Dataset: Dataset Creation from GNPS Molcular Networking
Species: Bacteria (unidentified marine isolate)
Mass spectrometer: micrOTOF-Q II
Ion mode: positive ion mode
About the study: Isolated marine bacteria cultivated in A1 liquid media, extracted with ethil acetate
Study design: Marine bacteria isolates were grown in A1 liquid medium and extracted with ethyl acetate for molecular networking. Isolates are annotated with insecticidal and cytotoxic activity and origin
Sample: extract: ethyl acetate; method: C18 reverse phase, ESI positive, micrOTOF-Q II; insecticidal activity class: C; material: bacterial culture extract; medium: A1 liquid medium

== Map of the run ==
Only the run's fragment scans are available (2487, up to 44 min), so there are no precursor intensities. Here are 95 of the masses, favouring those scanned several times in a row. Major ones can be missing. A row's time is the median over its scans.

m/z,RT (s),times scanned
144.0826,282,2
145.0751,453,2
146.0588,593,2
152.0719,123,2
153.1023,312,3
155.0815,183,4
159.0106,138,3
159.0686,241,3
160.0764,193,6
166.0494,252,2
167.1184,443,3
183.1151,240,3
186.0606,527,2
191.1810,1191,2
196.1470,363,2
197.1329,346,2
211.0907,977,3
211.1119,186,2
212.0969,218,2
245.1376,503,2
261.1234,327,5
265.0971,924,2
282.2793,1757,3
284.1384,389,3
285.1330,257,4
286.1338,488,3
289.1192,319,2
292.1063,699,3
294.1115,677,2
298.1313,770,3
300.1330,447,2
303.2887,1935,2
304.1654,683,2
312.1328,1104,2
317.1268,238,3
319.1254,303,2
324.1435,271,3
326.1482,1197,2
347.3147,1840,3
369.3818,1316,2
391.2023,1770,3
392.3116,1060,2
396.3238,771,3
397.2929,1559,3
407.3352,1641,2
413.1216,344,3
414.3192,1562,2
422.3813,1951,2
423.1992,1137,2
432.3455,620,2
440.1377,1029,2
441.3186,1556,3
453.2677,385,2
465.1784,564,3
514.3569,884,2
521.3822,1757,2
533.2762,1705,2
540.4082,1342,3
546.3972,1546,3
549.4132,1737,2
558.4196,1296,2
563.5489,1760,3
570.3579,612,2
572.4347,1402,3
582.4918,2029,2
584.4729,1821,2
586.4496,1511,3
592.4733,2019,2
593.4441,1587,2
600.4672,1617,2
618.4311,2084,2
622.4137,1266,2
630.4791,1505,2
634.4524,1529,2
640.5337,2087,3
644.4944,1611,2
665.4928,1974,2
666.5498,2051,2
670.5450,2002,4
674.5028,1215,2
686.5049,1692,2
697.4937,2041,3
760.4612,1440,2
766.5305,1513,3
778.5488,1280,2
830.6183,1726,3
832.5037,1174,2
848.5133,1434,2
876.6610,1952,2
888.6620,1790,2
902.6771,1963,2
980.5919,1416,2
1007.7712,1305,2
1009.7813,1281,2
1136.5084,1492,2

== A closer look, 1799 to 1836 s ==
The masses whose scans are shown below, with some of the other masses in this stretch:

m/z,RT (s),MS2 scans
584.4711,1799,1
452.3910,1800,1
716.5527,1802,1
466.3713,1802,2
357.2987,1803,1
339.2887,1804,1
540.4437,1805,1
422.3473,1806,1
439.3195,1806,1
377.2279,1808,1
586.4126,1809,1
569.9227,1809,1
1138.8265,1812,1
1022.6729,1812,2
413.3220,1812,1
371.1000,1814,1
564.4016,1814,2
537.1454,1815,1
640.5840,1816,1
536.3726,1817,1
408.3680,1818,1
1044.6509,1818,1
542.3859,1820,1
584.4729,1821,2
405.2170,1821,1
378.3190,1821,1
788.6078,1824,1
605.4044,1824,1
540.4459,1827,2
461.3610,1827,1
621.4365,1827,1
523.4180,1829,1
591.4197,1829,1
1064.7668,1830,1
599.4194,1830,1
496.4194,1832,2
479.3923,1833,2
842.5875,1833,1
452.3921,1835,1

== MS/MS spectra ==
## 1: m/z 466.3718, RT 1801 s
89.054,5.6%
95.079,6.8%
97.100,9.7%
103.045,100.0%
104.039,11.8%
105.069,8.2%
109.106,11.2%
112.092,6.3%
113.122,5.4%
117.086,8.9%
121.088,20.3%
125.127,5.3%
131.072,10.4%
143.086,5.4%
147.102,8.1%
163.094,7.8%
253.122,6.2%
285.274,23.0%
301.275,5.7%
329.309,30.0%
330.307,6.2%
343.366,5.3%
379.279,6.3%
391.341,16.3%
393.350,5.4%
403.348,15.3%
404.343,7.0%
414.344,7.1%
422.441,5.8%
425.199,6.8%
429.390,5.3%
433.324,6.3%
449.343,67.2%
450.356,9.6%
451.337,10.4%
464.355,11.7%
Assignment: Neutral losses: NH3 to 449.343, C2H5NO2 to 391.341. Low-mass fragments fit 97.100 C7H13+.

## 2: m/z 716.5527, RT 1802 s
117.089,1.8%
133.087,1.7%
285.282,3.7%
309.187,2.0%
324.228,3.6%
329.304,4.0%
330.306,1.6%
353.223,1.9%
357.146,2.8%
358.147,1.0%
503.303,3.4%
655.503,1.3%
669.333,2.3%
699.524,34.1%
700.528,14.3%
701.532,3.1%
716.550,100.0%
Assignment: Ion C36H78NO12+, likely [M+NH4]+ of C36H74O12; structure open. Class: Organooxygen compounds.
Candidates for C36H74O12 [M+NH4]+, with the chance of each: CCCCCCCCCCCCCCOCCOCCOCCOCCOCCOCCOCCOCCOCCOCCOCCO: 0.52; not listed: 0.48
Peak assignments: 716.550 precursor; 699.524 C36H75O12+; 503.303 C22H47O12+; 329.304 C20H41O3+; 324.228 C22H30NO+; 117.089 C6H13O2+

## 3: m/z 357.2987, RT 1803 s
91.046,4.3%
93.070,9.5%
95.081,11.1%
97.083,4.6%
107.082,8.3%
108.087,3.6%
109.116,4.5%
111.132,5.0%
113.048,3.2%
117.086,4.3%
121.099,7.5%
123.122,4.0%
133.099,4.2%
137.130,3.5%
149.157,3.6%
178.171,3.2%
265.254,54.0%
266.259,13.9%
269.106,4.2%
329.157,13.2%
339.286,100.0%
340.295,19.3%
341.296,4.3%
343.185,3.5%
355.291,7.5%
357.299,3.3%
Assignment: Ion C21H41O4+, likely [M+H]+ of C21H40O4; structure open.
Peak assignments: 357.299 precursor; 339.286 C21H39O3+; 265.254 C18H33O+; 133.099 C10H13+; 121.099 C9H13+; 93.070 C7H9+

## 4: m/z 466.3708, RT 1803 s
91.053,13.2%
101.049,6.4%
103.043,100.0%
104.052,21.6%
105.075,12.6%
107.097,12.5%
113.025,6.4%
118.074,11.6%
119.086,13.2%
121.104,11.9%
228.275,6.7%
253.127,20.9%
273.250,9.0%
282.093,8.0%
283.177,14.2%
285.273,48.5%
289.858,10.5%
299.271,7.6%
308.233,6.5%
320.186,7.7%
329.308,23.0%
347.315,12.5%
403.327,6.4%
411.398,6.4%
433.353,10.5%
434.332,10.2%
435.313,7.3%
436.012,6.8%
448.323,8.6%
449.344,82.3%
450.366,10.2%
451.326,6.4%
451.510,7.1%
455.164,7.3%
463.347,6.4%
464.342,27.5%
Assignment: Neutral losses: NH3 to 449.344. Low-mass fragments fit 113.025 C5H5O3+.

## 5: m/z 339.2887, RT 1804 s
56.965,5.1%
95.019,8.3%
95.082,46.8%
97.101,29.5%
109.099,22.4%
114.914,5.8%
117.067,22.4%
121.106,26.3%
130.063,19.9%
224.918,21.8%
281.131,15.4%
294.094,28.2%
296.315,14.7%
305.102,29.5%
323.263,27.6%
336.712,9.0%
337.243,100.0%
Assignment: Composition C21H39O3+; not identified further. Another ion of the same compound would help confirm this.

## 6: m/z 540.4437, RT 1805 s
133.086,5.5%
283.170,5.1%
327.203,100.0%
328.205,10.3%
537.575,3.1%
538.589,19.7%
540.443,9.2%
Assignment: Ion C28H62NO8+, likely [M+NH4]+ of C28H58O8; structure open.
Candidates for C28H58O8 [M+NH4]+, with the chance of each: CCCCCCCCCCCCCCOCCOCCOCCOCCOCCOCCOCCO: 0.10; CCCCCCCCCCCCC(C)OCCOCCOCCOCCOCCOCCOCCO (in silico): 0.04; not listed: 0.86
Peak assignments: 540.443 precursor; 327.203 C14H31O8+

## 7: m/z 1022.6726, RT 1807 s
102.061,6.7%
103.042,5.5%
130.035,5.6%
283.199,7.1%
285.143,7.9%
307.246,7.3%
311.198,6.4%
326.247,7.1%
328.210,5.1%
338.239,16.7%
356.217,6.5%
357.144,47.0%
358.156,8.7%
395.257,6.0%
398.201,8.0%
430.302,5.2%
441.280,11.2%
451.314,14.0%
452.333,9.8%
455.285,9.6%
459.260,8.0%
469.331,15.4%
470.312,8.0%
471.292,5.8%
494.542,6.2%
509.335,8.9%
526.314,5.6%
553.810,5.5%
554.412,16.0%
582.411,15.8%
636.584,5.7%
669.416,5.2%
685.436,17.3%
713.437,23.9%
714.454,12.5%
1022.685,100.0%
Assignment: Best ion formula, uncertain: C52H92N7O13+.
Peak assignments: 494.542 C32H68N3+

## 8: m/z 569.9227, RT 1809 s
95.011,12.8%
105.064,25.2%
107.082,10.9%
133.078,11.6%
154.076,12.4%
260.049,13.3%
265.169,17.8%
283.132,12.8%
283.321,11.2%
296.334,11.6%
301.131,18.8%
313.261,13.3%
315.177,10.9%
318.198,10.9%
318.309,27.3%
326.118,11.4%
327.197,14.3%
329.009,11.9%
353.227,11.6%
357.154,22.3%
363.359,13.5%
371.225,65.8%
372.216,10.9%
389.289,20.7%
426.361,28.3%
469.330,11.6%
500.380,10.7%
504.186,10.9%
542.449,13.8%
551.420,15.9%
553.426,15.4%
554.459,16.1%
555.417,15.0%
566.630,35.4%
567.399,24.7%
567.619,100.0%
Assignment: Low-mass fragments fit 105.064 C3H9N2O2+.

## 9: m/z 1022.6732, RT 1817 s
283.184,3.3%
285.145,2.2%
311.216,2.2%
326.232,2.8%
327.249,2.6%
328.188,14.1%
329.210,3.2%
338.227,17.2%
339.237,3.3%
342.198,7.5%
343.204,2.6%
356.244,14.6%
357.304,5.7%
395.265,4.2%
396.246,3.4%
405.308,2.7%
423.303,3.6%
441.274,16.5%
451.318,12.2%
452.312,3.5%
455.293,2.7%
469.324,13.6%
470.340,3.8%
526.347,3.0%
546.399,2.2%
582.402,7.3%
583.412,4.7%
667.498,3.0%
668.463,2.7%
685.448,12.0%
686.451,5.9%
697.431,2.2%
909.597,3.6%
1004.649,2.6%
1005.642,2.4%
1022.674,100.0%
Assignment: Ion C52H92N7O13+, likely [M+H]+ of C52H91N7O13; structure open. Class: Peptidomimetics.
Candidates for C52H91N7O13 [M+H]+, with the chance of each: CCC(C)C1NC(=O)C(CC(C)C)NC(=O)C(CC(=O)O)NC(=O)C(C(C)C)NC(=O)C(CC(C)C)NC(=O)C(CC(C)C)NC(=O)C(CCC(=O)O)NC(=O)CC(CCCCCCCCC(C)C)OC1=O: 0.09; Surfactin B, CC(C)CCCCCCCCC1CC(=O)NC(CCC(=O)O)C(=O)NC(CC(C)C)C(=O)NC(CC(C)C)C(=O)NC(C(C)C)C(=O)NC(CC(=O)O)C(=O)NC(CC(C)C)C(=O)NC(CC(C)C)C(=O)O1: 0.07; Surfactin, CCCCCCCCCCCC1CC(=O)NC(CCC(=O)O)C(=O)NC(CC(C)C)C(=O)NC(CC(C)C)C(=O)NC(C(C)C)C(=O)NC(CC(=O)O)C(=O)NC(CC(C)C)C(=O)NC(CC(C)C)C(=O)O1: 0.03; not listed: 0.81
Peak assignments: 1022.674 precursor; 1005.642 C52H89N6O13+; 1004.649 C52H90N7O12+; 357.304 C22H37N4+

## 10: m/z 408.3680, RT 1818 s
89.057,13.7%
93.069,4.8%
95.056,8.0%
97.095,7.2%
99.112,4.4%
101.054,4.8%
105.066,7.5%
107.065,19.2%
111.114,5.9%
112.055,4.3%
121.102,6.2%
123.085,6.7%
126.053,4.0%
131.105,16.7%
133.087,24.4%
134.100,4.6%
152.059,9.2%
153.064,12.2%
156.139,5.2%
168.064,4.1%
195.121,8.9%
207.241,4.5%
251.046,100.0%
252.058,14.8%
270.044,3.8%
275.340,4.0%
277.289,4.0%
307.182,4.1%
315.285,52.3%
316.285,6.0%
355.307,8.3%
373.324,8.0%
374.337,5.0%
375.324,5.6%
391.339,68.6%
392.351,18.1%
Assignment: Neutral losses: NH3 to 391.339. Low-mass fragments fit 121.102 C9H13+.

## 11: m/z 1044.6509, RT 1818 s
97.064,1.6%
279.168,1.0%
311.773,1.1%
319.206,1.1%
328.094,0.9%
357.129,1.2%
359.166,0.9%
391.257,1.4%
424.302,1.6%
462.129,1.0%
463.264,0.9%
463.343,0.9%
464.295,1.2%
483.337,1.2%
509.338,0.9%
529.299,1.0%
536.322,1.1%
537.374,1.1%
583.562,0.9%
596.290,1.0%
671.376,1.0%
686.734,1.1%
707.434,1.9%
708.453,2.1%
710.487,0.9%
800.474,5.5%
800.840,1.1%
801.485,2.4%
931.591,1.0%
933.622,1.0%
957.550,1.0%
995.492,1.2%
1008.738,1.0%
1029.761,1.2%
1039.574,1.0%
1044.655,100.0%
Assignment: Likely Surfactin B, CC(C)CCCCCCCCC1CC(=O)NC(CCC(=O)O)C(=O)NC(CC(C)C)C(=O)NC(CC(C)C)C(=O)NC(C(C)C)C(=O)NC(CC(=O)O)C(=O)NC(CC(C)C)C(=O)NC(CC(C)C)C(=O)O1 or a close isomer (C52H91N7O13, [M+Na]+). Class: Peptidomimetics. Another ion of the same compound would help confirm this.
Peak assignments: 1044.655 precursor; 957.550 C47H78N6NaO13+; 97.064 C6H9O+

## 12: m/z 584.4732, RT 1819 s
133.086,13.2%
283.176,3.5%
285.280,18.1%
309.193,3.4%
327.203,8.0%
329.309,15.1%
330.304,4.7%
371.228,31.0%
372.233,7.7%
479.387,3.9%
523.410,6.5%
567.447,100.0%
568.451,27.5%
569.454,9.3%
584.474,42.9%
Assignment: [M+NH4]+ of C30H62O9; a weak lead is CCCCCCCCCCCCCCOCCOCCOCCOCCOCCOCCOCCOCCO or something close to it. Class: Organooxygen compounds.
Peak assignments: 584.474 precursor; 567.447 C30H63O9+; 371.228 C16H35O9+; 327.203 C14H31O8+; 285.280 C18H37O2+; 133.086 C6H13O3+

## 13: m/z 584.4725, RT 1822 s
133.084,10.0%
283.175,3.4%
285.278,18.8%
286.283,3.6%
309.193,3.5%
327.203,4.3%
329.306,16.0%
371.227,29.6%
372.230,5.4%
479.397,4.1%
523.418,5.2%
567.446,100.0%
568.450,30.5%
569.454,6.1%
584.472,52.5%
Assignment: [M+NH4]+ of C30H62O9; a weak lead is CCCCCCCCCCCCCCOCCOCCOCCOCCOCCOCCOCCOCCO or something close to it. Class: Organooxygen compounds.
Peak assignments: 584.472 precursor; 567.446 C30H63O9+; 523.418 C28H59O8+; 479.397 C26H55O7+; 371.227 C16H35O9+; 327.203 C14H31O8+; 285.278 C18H37O2+; 133.084 C6H13O3+

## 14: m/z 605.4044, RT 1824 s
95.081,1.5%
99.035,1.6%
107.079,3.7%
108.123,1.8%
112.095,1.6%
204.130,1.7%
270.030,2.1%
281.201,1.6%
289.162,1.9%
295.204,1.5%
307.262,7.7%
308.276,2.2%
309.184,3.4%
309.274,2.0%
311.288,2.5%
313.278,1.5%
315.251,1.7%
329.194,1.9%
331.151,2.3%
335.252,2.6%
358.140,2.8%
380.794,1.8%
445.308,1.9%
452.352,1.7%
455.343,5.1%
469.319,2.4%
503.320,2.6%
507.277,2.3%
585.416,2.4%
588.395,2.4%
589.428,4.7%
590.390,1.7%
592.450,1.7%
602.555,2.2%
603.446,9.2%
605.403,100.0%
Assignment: Comes out with scan 12, and together they fit one molecule, C30H62O9, as [M+NH4]+ there and [M+K]+ here. The ion is then C30H62KO9+.

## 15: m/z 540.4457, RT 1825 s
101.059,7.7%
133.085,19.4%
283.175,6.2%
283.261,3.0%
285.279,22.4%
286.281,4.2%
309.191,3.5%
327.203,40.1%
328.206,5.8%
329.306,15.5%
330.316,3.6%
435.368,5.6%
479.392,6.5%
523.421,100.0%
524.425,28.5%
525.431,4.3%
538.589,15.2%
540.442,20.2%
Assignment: [M+NH4]+ of C28H58O8; a weak lead is CCCCCCCCCCCCCCOCCOCCOCCOCCOCCOCCOCCO or something close to it.
Peak assignments: 540.442 precursor; 523.421 C28H59O8+; 479.392 C26H55O7+; 435.368 C24H51O6+; 327.203 C14H31O8+; 285.279 C18H37O2+; 283.175 C12H27O7+; 101.059 C5H9O2+

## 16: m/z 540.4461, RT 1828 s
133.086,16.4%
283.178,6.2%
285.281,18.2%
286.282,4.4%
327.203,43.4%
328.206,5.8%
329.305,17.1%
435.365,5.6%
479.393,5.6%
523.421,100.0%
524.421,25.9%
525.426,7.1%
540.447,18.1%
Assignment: [M+NH4]+ of C28H58O8; a weak lead is CCCCCCCCCCCCCCOCCOCCOCCOCCOCCOCCOCCO or something close to it. Class: Organooxygen compounds.
Peak assignments: 540.447 precursor; 523.421 C28H59O8+; 479.393 C26H55O7+; 435.365 C24H51O6+; 327.203 C14H31O8+; 285.281 C18H37O2+

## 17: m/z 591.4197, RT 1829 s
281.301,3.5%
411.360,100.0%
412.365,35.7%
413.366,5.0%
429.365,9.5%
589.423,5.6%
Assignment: Ion C35H59O7+, likely [M+H]+ of C35H58O7; structure open.
Candidates for C35H58O7 [M+H]+, with the chance of each: CCC(CCC(C)C1CCC2C3C(=O)C=C4CC(OC5OC(CO)C(O)C(O)C5O)CCC4(C)C3CCC12C)C(C)C: 0.47; not listed: 0.53
Peak assignments: 411.360 C29H47O+

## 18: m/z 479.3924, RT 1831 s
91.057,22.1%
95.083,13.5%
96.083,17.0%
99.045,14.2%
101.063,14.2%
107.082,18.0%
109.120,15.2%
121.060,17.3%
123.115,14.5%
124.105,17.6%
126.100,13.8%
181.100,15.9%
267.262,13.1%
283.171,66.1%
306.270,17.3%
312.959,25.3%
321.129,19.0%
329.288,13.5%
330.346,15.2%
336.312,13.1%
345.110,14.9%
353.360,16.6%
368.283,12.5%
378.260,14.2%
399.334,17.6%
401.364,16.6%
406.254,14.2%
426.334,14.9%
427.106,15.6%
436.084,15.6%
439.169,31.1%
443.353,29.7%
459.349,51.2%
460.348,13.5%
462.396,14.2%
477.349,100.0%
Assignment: Best ion formula, uncertain: C26H55O7+. Another ion of the same compound would help confirm this. Some main peaks are unassigned, so the spectrum may be mixed.

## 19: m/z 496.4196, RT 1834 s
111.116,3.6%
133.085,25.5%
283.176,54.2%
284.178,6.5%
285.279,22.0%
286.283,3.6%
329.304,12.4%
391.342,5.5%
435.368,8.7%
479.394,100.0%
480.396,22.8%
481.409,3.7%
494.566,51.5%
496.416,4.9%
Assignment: Ion C26H58NO7+, likely [M+NH4]+ of C26H54O7; structure open. Class: Organooxygen compounds.
Candidates for C26H54O7 [M+NH4]+, with the chance of each: 3,6,9,12,15,18-Hexaoxadotriacontan-1-ol, CCCCCCCCCCCCCCOCCOCCOCCOCCOCCOCCO: 0.48; not listed: 0.52
Peak assignments: 496.416 precursor; 479.394 C26H55O7+; 435.368 C24H51O6+; 391.342 C22H47O5+; 283.176 C12H27O7+

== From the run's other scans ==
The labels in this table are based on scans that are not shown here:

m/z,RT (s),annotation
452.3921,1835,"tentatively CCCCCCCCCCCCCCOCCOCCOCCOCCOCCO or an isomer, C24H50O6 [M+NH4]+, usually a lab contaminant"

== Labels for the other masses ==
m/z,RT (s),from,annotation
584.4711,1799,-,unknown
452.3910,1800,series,"likely a PEG-type polymer or detergent, one of a series with steps of C2H4O"
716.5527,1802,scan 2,probably C36H74O12 [M+NH4]+
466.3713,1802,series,"likely a PEG-type polymer or detergent, one of a series with steps of C2H4O"
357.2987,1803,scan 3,probably C21H40O4 [M+H]+
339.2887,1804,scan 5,probably C21H39O3+
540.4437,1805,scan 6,"probably C28H58O8 [M+NH4]+, in a PEG-type series, so probably a contaminant"
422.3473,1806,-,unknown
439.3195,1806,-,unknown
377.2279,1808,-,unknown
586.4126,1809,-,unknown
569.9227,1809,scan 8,unknown
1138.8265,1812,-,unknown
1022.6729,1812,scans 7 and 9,probably C52H91N7O13 [M+H]+
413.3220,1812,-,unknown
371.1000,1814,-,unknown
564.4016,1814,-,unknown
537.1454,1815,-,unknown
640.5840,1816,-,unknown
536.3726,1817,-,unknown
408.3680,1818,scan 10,unknown
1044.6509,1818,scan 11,"likely Surfactin B or an isomer, C52H91N7O13 [M+Na]+"
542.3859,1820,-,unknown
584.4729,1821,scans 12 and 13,"tentatively CCCCCCCCCCCCCCOCCOCCOCCOCCOCCOCCOCCOCCO or an isomer, C30H62O9 [M+NH4]+, usually a lab contaminant"
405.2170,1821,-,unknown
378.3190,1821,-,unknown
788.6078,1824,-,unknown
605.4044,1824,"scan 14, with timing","probably [M+K]+ of the molecule that gives 584.4729 (tentatively CCCCCCCCCCCCCCOCCOCCOCCOCCOCCOCCOCCOCCO or an isomer), usually a lab contaminant"
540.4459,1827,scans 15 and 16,"tentatively CCCCCCCCCCCCCCOCCOCCOCCOCCOCCOCCOCCO or an isomer, C28H58O8 [M+NH4]+, usually a lab contaminant"
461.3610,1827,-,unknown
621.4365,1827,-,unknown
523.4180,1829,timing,"probably [M+H]+ of the molecule that gives 540.4459 (tentatively CCCCCCCCCCCCCCOCCOCCOCCOCCOCCOCCOCCO or an isomer), usually a lab contaminant"
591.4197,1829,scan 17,probably C35H58O7 [M+H]+
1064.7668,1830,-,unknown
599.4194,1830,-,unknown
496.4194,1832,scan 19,"probably C26H54O7 [M+NH4]+, in a PEG-type series, so probably a contaminant"
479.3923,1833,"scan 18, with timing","probably [M+H]+ of the molecule that gives 496.4194 (C26H54O7), in a PEG-type series, so probably a contaminant"
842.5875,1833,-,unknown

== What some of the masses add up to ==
- At 1821 s, 2 masses probably come from one molecule, tentatively CCCCCCCCCCCCCCOCCOCCOCCOCCOCCOCCOCCOCCO or an isomer (C30H62O9), usually a lab contaminant: 584.4729 [M+NH4]+ and 605.4044 [M+K]+.
- At 1827 s, 2 masses probably come from one molecule, tentatively CCCCCCCCCCCCCCOCCOCCOCCOCCOCCOCCOCCO or an isomer (C28H58O8), usually a lab contaminant: 540.4459 [M+NH4]+ and 523.4180 [M+H]+.
- At 1832 s, 2 masses probably come from one molecule, C26H54O7, in a PEG-type series, so probably a contaminant: 496.4194 [M+NH4]+ and 479.3923 [M+H]+.